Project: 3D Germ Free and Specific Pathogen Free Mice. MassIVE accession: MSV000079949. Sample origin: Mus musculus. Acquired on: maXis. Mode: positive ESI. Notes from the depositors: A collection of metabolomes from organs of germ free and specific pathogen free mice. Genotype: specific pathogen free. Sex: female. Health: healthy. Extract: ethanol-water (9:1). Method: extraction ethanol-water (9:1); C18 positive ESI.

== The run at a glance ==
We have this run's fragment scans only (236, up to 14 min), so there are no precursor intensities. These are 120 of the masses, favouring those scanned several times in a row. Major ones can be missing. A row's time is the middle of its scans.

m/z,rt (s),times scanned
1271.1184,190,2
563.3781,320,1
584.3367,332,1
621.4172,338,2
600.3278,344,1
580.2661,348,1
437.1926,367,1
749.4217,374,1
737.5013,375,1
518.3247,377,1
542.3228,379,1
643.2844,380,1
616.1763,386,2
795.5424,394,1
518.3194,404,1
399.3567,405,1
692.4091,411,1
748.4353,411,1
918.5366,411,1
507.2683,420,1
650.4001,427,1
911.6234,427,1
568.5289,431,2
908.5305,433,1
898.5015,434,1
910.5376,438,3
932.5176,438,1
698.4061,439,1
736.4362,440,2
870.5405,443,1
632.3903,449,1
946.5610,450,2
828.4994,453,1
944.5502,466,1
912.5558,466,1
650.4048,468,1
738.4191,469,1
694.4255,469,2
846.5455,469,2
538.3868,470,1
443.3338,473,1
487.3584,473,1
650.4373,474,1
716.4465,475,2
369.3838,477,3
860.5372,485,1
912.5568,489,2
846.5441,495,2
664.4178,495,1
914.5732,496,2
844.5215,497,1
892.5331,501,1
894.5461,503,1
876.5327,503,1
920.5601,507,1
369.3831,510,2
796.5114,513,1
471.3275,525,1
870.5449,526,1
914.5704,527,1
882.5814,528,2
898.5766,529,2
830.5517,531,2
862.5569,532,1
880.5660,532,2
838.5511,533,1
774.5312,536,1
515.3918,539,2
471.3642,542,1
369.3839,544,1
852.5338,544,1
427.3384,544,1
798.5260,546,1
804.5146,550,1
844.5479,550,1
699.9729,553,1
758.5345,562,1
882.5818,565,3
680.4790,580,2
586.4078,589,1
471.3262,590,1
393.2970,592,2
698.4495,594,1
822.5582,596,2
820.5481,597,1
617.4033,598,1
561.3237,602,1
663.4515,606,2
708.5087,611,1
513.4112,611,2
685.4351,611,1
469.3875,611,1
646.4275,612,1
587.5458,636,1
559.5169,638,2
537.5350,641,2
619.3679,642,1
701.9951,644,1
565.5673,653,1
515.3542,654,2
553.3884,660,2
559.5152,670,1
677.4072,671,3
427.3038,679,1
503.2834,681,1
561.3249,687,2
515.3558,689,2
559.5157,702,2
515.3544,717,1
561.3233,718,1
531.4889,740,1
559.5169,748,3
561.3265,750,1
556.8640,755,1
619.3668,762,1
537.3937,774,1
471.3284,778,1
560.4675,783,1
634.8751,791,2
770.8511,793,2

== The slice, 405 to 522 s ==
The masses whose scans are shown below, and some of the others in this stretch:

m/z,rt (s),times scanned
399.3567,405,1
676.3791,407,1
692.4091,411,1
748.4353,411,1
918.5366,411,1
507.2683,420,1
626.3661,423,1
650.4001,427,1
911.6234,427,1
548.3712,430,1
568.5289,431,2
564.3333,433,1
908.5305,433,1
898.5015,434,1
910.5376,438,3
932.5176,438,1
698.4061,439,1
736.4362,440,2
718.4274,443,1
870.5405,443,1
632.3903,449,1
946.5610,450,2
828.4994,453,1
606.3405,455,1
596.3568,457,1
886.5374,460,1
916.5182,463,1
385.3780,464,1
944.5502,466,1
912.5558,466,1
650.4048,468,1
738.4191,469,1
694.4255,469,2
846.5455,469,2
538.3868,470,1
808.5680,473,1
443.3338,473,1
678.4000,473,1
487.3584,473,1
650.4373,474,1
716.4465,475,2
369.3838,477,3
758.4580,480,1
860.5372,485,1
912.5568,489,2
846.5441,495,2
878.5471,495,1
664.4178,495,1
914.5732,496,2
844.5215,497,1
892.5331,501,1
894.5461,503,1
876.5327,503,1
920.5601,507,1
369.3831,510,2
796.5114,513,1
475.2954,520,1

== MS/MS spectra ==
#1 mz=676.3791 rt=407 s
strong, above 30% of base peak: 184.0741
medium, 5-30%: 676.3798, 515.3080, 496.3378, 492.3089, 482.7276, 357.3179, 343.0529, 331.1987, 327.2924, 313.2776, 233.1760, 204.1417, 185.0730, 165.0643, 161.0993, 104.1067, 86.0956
Fragments with one fitting formula: 104.1067 C5H14NO+, 86.0956 C5H12N+.

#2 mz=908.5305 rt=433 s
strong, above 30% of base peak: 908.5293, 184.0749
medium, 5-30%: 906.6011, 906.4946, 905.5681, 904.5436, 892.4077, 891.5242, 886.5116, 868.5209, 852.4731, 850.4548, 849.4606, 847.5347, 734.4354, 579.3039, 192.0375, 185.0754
Ion formula probably C46H80NNaO13P+. Another ion of the same compound would help confirm this.
Assigned peaks:
- 852.4731 = C43H74NaO13P+•
- 891.5242 = C46H79NNaO12P+•
- 908.5293 = precursor

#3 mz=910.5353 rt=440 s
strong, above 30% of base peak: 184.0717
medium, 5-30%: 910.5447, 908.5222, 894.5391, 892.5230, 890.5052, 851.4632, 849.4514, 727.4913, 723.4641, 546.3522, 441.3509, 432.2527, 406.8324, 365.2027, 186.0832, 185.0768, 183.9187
Ion formula probably C46H82NNaO13P+. Another ion of the same compound would help confirm this.
Assigned peaks:
- 851.4632 = C43H73NaO13P+
- 910.5447 = precursor

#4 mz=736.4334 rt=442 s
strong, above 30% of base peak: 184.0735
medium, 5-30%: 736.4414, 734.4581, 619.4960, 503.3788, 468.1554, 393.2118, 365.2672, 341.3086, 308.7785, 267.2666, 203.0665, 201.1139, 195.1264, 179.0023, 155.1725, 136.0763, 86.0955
Fragments with one fitting formula: 136.0763 C8H10NO+, 86.0955 C5H12N+.

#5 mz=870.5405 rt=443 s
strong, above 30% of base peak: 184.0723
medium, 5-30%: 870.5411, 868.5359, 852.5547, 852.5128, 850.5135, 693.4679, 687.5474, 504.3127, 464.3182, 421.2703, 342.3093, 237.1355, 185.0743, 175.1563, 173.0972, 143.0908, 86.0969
Fragments with one fitting formula: 86.0969 C5H12N+.

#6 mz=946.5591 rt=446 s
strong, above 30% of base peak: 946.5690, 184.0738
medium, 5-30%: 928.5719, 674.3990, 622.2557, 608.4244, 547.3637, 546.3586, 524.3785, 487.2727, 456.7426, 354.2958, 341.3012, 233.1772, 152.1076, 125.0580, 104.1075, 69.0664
Fragments with one fitting formula: 152.1076 C9H14NO+, 104.1075 C5H14NO+. Possible markers: 104.1075 (choline).

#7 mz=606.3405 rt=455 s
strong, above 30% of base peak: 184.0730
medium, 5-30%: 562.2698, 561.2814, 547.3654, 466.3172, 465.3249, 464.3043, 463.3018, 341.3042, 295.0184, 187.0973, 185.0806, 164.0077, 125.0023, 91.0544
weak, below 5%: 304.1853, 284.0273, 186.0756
Ion formula probably C29H53NO10P+.
Assigned peaks:
- 91.0544 = C7H7+
- 185.0806 = C9H13O4+
- 187.0973 = C9H15O4+
- 341.3042 = C21H41O3+
- 466.3172 = C26H44NO6+
- 561.2814 = C27H46O10P+

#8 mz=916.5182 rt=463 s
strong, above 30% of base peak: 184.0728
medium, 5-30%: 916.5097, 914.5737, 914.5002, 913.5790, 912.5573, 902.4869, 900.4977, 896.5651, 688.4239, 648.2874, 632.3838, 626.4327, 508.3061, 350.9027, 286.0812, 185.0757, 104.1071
Fragments with one fitting formula: 104.1071 C5H14NO+.

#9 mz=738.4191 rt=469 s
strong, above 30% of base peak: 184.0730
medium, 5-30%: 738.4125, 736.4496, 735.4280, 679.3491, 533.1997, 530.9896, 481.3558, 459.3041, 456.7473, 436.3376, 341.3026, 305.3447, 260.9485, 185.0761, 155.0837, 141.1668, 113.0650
Losses from the precursor: C3H9N to 679.3491.

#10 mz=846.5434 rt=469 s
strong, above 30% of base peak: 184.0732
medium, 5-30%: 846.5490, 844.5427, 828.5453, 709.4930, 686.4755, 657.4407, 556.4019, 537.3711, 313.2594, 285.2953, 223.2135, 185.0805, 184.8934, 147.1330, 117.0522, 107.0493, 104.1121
Ion formula probably C44H81NO12P+. This scan alone may not settle the call.
Assigned peaks:
- 107.0493 = C7H7O+
- 185.0805 = C9H13O4+
- 537.3711 = C31H54O5P+
- 686.4755 = C37H69NO8P+

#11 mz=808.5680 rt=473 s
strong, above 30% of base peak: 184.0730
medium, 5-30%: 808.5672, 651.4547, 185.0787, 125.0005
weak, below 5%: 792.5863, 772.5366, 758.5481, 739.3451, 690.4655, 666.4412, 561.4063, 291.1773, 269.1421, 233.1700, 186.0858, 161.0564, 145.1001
Ion C42H83NO11P+, likely [M+H]+ of C42H82NO11P; structure open. Likely class: Glycerophospholipids.
Assigned peaks:
- 125.0005 = C2H6O4P+
- 808.5672 = precursor
Candidates, with the chance of each:
- CCCCCCCCCCCCCCCC(=O)OCC(COP(=O)([O-])OCC[N+](C)(C)C)OC(=O)CCCCCCCC1OOC(CCCCCCCC)O1 as [M+H]+: 0.45
- CCCCCCCCCCCCCCCC(=O)OCC(COP(=O)(O)OCC[N+](C)(C)C)OC(=O)CCCCCCCC1OOOC1CCCCCCCC as [M]+: 0.06
- other: 0.49

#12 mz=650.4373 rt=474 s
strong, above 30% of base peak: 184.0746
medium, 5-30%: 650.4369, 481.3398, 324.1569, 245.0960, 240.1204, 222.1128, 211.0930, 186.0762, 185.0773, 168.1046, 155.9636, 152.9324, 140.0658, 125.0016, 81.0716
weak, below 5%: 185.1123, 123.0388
Ion formula probably C33H65NO9P+.
Assigned peaks:
- 222.1128 = C12H16NO3+
- 245.0960 = C18H13O+
- 324.1569 = C13H27NO6P+
- 650.4369 = precursor

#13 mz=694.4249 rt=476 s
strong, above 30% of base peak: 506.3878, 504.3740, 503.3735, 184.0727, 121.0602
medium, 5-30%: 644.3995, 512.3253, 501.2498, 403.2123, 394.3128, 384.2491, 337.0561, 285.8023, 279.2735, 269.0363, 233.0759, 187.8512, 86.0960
Fragments with one fitting formula: 86.0960 C5H12N+.

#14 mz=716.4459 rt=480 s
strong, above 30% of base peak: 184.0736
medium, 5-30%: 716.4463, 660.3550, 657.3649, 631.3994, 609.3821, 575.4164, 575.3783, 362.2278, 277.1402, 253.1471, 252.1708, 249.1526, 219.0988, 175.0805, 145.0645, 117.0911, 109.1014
Fragments with one fitting formula: 109.1014 C8H13+.

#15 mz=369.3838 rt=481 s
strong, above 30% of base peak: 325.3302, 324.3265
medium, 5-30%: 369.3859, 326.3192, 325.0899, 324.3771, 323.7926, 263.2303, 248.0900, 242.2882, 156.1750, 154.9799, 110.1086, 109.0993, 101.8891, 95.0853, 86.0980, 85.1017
Ion C23H49N2O+, likely [M+H]+ of C23H48N2O; structure open.
Assigned peaks:
- 85.1017 = C6H13+
- 95.0853 = C7H11+
- 156.1750 = C10H22N+
- 324.3265 = C21H42NO+
- 369.3859 = precursor
Candidates for C23H48N2O [M+H]+, with the chance of each:
- Stearamidopropyl dimethylamine, CCCCCCCCCCCCCCCCCC(=O)NCCCN(C)C: 0.46
- N-[3-(dimethylamino)propyl]-16-methylheptadecanamide, CC(C)CCCCCCCCCCCCCCC(=O)NCCCN(C)C: 0.15
- N-[1-(dimethylamino)propan-2-yl]octadecanamide, CCCCCCCCCCCCCCCCCC(=O)NC(C)CN(C)C: 0.06
- other: 0.33

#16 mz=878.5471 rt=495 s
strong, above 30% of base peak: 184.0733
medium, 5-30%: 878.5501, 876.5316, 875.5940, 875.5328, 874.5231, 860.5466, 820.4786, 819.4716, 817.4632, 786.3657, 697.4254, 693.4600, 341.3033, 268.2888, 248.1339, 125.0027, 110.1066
Ion formula probably C46H82NNaO11P+. Another ion of the same compound would help confirm this.
Assigned peaks:
- 341.3033 = C21H41O3+
- 820.4786 = C42H72NNaO11P+
- 878.5501 = precursor

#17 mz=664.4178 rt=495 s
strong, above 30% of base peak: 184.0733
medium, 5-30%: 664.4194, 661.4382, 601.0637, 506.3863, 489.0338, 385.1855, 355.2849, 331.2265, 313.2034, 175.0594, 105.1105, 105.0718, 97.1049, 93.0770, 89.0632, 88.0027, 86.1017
Ion formula probably C33H63NO10P+.
Assigned peaks:
- 88.0027 = C2H2NO3+
- 175.0594 = C7H11O5+
- 331.2265 = C21H31O3+
- 355.2849 = C21H39O4+
- 506.3863 = C30H52NO5+
- 664.4194 = precursor

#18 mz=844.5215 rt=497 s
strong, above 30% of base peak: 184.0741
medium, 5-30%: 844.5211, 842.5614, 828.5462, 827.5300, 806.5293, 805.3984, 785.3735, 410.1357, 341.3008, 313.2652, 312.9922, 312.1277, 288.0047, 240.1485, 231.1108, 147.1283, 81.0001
Unassigned.

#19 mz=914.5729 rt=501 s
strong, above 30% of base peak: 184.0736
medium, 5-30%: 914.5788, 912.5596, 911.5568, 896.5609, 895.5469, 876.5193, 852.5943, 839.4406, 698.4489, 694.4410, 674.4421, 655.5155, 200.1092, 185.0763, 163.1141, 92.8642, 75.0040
Ion C48H85NO13P+, likely [M+H]+ of C48H84NO13P; structure open. Likely class: Glycerophospholipids.
Assigned peaks:
- 655.5155 = C38H71O8+
- 674.4421 = C35H65NO9P+
- 896.5609 = C48H83NO12P+
- 914.5788 = precursor
Candidates for C48H84NO13P [M+H]+, with the chance of each:
- CCCCCC(O)C=CC1C(O)CC(O)C1CC(=O)CCCCC(=O)OC(COC(=O)CCCCCCCCCCc1oc(CCC)c(C)c1C)COP(=O)([O-])OCC[N+](C)(C)C: 0.13
- CCCCCC(O)C=CC1OC(O)CC(O)C1CC=CCCCC(=O)OC(COC(=O)CCCCCCCCCCc1oc(CCC)c(C)c1C)COP(=O)([O-])OCC[N+](C)(C)C: 0.12
- CCCCCC(O)C=CC1C(O)CC(O)C1CC(=O)CCCCC(=O)OCC(COP(=O)([O-])OCC[N+](C)(C)C)OC(=O)CCCCCCCCCCc1oc(CCC)c(C)c1C: 0.11
- CCCCCc1oc(CCCCCCCCC(=O)OCC(COP(=O)([O-])OCC[N+](C)(C)C)OC(=O)CCCCC(=O)CC2C(O)CC(O)C2C=CC(O)CCCCC)c(C)c1C: 0.06
- CCCCCc1oc(CCCCCCCCC(=O)OC(COC(=O)CCCCC(=O)CC2C(O)CC(O)C2C=CC(O)CCCCC)COP(=O)([O-])OCC[N+](C)(C)C)c(C)c1C: 0.05
- other: 0.53

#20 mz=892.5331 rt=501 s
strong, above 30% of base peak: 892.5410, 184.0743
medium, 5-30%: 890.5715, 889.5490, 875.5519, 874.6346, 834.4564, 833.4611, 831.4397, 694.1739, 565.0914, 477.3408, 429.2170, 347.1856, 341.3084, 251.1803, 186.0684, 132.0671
Ion formula probably C46H80NNaO12P+. Another ion of the same compound would help confirm this.
Assigned peaks:
- 251.1803 = C19H23+
- 341.3084 = C24H39N+•
- 347.1856 = C20H27O5+
- 477.3408 = C25H49O8+
- 833.4611 = C43H71NaO12P+
- 834.4564 = C42H70NNaO12P+
- 892.5410 = precursor

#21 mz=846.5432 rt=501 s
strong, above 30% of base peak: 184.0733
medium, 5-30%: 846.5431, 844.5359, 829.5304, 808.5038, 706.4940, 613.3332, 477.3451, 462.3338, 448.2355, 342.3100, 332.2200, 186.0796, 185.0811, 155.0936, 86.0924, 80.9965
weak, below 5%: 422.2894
Ion formula probably C44H81NO12P+. This scan alone may not settle the call.
Assigned peaks:
- 80.9965 = C4HO2+
- 185.0811 = C9H13O4+
- 422.2894 = C24H40NO5+
- 448.2355 = C24H34NO7+
- 613.3332 = C28H54O12P+
Candidates for C44H80NO12P [M+H]+, with the chance of each:
- CCCCCCCCCCCCCCCC(=O)OCC(COP(=O)([O-])OCC[N+](C)(C)C)OC(=O)CCCC=CCC1C2CC(OO2)C1C=CC(CCCCC)OO: 0.03
- CCCCCCC=CCCCCCCCC(=O)OC(COC(=O)CCCC=CCC1C(O)CC(O)OC1C=CC(O)CCCCC)COP(=O)([O-])OCC[N+](C)(C)C: 0.03
- CCCCCCC=CCCCCCCCC(=O)OCC(COP(=O)([O-])OCC[N+](C)(C)C)OC(=O)CCCC=CCC1C(O)CC(O)OC1C=CC(O)CCCCC: 0.03
- CCC=CCC(O)C=CC1OC(O)CC(O)C1CC=CCCCC(=O)OC(COC(=O)CCCCCCCCCCCCCCC)COP(=O)([O-])OCC[N+](C)(C)C: 0.03
- other: 0.88

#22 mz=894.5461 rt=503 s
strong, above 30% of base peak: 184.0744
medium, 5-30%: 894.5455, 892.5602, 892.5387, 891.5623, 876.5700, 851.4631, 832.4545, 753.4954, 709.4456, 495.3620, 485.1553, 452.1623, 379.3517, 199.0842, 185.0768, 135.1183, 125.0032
Ion formula probably C48H81NO12P+. Likely class: Glycerophospholipids.
Assigned peaks:
- 709.4456 = C39H66O9P+
- 894.5455 = precursor
Candidates for C48H80NO12P [M+H]+, with the chance of each:
- CCC=CCC=CCC=CCC=CCC=CCCCC(=O)OCC(COP(=O)([O-])OCC[N+](C)(C)C)OC(=O)CCCC=CCC1C(O)CC(O)OC1C=CC(O)CCCCC: 0.09
- CCC=CCC(O)C=CC=CC=CC=CC(O)C(O)CCCC(=O)OC(COC(=O)CCCCCCCCc1oc(CCCCC)c(C)c1C)COP(=O)([O-])OCC[N+](C)(C)C: 0.07
- CCC=CCC=CCC=CCC=CCC=CCCCC(=O)OC(COC(=O)CCCC=CCC1C(O)CC(O)OC1C=CC(O)CCCCC)COP(=O)([O-])OCC[N+](C)(C)C: 0.07
- CCC=CCC=CCC=CCC=CCC=CCCCC(=O)OCC(COP(=O)([O-])OCC[N+](C)(C)C)OC(=O)CCCCC(=O)CC1C(O)CC(O)C1C=CC(O)CCCCC: 0.06
- CCC=CCC=CCC=CCC=CCC=CCCCC(=O)OC(COC(=O)CCCCC(=O)CC1C(O)CC(O)C1C=CC(O)CCCCC)COP(=O)([O-])OCC[N+](C)(C)C: 0.05
- other: 0.66

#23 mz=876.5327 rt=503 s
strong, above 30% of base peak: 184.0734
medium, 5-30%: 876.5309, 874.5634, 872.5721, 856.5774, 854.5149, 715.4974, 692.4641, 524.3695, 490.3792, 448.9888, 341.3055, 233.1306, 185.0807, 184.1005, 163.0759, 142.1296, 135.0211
Tentatively the lipid PC 40:9;O3 (C48H78NO11P, [M+H]+). This scan alone may not settle the call.
Assigned peaks:
- 135.0211 = C4H8O3P+
- 163.0759 = C10H11O2+
- 185.0807 = C9H13O4+
- 233.1306 = C11H22O3P+
- 341.3055 = C21H41O3+
- 524.3695 = C26H55NO7P+
- 876.5309 = precursor

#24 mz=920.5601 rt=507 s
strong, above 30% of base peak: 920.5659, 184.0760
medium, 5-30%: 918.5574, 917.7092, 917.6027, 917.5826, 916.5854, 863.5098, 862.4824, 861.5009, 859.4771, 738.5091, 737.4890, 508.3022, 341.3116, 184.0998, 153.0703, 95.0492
Ion formula probably C48H84NNaO12P+. Another ion of the same compound would help confirm this.
Assigned peaks:
- 95.0492 = C6H7O+
- 153.0703 = C12H9+
- 862.4824 = C44H74NNaO12P+
- 863.5098 = C45H77NaO12P+
- 920.5659 = precursor

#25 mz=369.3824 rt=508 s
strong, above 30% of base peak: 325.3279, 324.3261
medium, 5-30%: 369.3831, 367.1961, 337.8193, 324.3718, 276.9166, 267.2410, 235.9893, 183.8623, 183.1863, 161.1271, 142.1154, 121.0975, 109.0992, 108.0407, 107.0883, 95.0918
Ion formula probably C23H49N2O+.
Assigned peaks:
- 183.1863 = C11H23N2+
- 324.3261 = C21H42NO+
- 369.3831 = precursor
Candidates for C23H48N2O [M+H]+, with the chance of each:
- Stearamidopropyl dimethylamine, CCCCCCCCCCCCCCCCCC(=O)NCCCN(C)C: 0.46
- N-[3-(dimethylamino)propyl]-16-methylheptadecanamide, CC(C)CCCCCCCCCCCCCCC(=O)NCCCN(C)C: 0.04
- other: 0.50

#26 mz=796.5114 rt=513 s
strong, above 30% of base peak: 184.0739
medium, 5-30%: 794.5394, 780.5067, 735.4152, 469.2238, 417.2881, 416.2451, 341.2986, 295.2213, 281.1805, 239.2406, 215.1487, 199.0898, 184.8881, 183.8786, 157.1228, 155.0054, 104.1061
Ion formula probably C43H75NO10P+. Likely class: Glycerophospholipids.
Assigned peaks:
- 104.1061 = C5H14NO+
- 157.1228 = C9H17O2+
- 416.2451 = C24H34NO5+
- 417.2881 = C25H39NO4+•

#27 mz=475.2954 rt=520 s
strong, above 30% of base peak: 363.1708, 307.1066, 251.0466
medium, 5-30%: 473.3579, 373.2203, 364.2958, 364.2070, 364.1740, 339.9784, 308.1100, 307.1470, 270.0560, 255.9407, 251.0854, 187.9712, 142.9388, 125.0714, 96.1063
Ion formula probably C28H44O4P+. Likely class: Organic phosphoric acids and derivatives.
Assigned peaks:
- 251.0466 = C12H12O4P+
- 307.1470 = C17H24O3P+
- 363.1708 = C20H28O4P+
Candidates for C28H43O4P [M+H]+, with the chance of each:
- CC(C)(C)CC(C)(C)c1ccc(OP(=O)(O)Oc2ccc(C(C)(C)CC(C)(C)C)cc2)cc1: 0.20
- bis(4-tert-butylphenyl) 2-ethylhexyl phosphate, CCCCC(CC)COP(=O)(Oc1ccc(C(C)(C)C)cc1)Oc1ccc(C(C)(C)C)cc1: 0.17
- bis(4-octylphenyl) hydrogen phosphate, CCCCCCCCc1ccc(OP(=O)(O)Oc2ccc(CCCCCCCC)cc2)cc1: 0.05
- bis(2,4-ditert-butylphenyl) hydrogen phosphate, CC(C)(C)c1ccc(OP(=O)(O)Oc2ccc(C(C)(C)C)cc2C(C)(C)C)c(C(C)(C)C)c1: 0.04
- 2-hexyldecyl diphenyl phosphate, CCCCCCCCC(CCCCCC)COP(=O)(Oc1ccccc1)Oc1ccccc1: 0.04
- other: 0.50

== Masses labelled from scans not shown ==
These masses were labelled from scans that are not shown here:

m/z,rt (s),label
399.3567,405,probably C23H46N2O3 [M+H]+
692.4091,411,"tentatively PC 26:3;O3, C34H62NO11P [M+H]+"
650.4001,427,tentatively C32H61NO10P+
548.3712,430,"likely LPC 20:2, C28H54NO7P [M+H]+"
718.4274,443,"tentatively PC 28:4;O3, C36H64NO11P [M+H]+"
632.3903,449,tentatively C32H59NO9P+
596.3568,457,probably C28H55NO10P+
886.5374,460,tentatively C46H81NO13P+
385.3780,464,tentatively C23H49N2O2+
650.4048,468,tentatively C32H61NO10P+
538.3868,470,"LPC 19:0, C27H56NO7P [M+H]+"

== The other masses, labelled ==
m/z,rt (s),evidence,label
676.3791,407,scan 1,unknown
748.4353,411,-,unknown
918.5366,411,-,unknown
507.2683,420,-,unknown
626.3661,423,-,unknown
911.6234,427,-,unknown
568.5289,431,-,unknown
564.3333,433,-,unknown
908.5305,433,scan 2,tentatively C46H80NNaO13P+
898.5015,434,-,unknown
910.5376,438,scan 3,tentatively C46H82NNaO13P+
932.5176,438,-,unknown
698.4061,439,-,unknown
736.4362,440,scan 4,unknown
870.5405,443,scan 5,unknown
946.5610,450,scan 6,unknown
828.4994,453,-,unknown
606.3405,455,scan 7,tentatively C29H53NO10P+
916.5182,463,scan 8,unknown
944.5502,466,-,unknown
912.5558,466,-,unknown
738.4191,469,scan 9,unknown
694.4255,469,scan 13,unknown
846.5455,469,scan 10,tentatively C44H81NO12P+
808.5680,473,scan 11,probably C42H82NO11P [M+H]+
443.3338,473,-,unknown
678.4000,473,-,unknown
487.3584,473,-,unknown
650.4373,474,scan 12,tentatively C33H65NO9P+
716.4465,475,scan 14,unknown
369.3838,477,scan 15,probably C23H48N2O [M+H]+
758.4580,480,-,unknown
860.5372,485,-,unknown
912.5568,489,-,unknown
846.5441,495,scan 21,tentatively C44H81NO12P+
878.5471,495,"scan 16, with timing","tentatively C46H82NNaO11P+, though it may just be [M+H-2H2O]+ of the molecule that gives 914.5732 (C48H84NO13P)"
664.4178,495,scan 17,tentatively C33H63NO10P+
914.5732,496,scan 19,probably C48H84NO13P [M+H]+
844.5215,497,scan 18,unknown
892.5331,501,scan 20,tentatively C46H80NNaO12P+
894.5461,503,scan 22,tentatively C48H81NO12P+
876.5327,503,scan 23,"tentatively PC 40:9;O3, C48H78NO11P [M+H]+"
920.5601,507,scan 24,tentatively C48H84NNaO12P+
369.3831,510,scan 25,tentatively C23H49N2O+
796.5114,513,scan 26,tentatively C43H75NO10P+
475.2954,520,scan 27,tentatively C28H44O4P+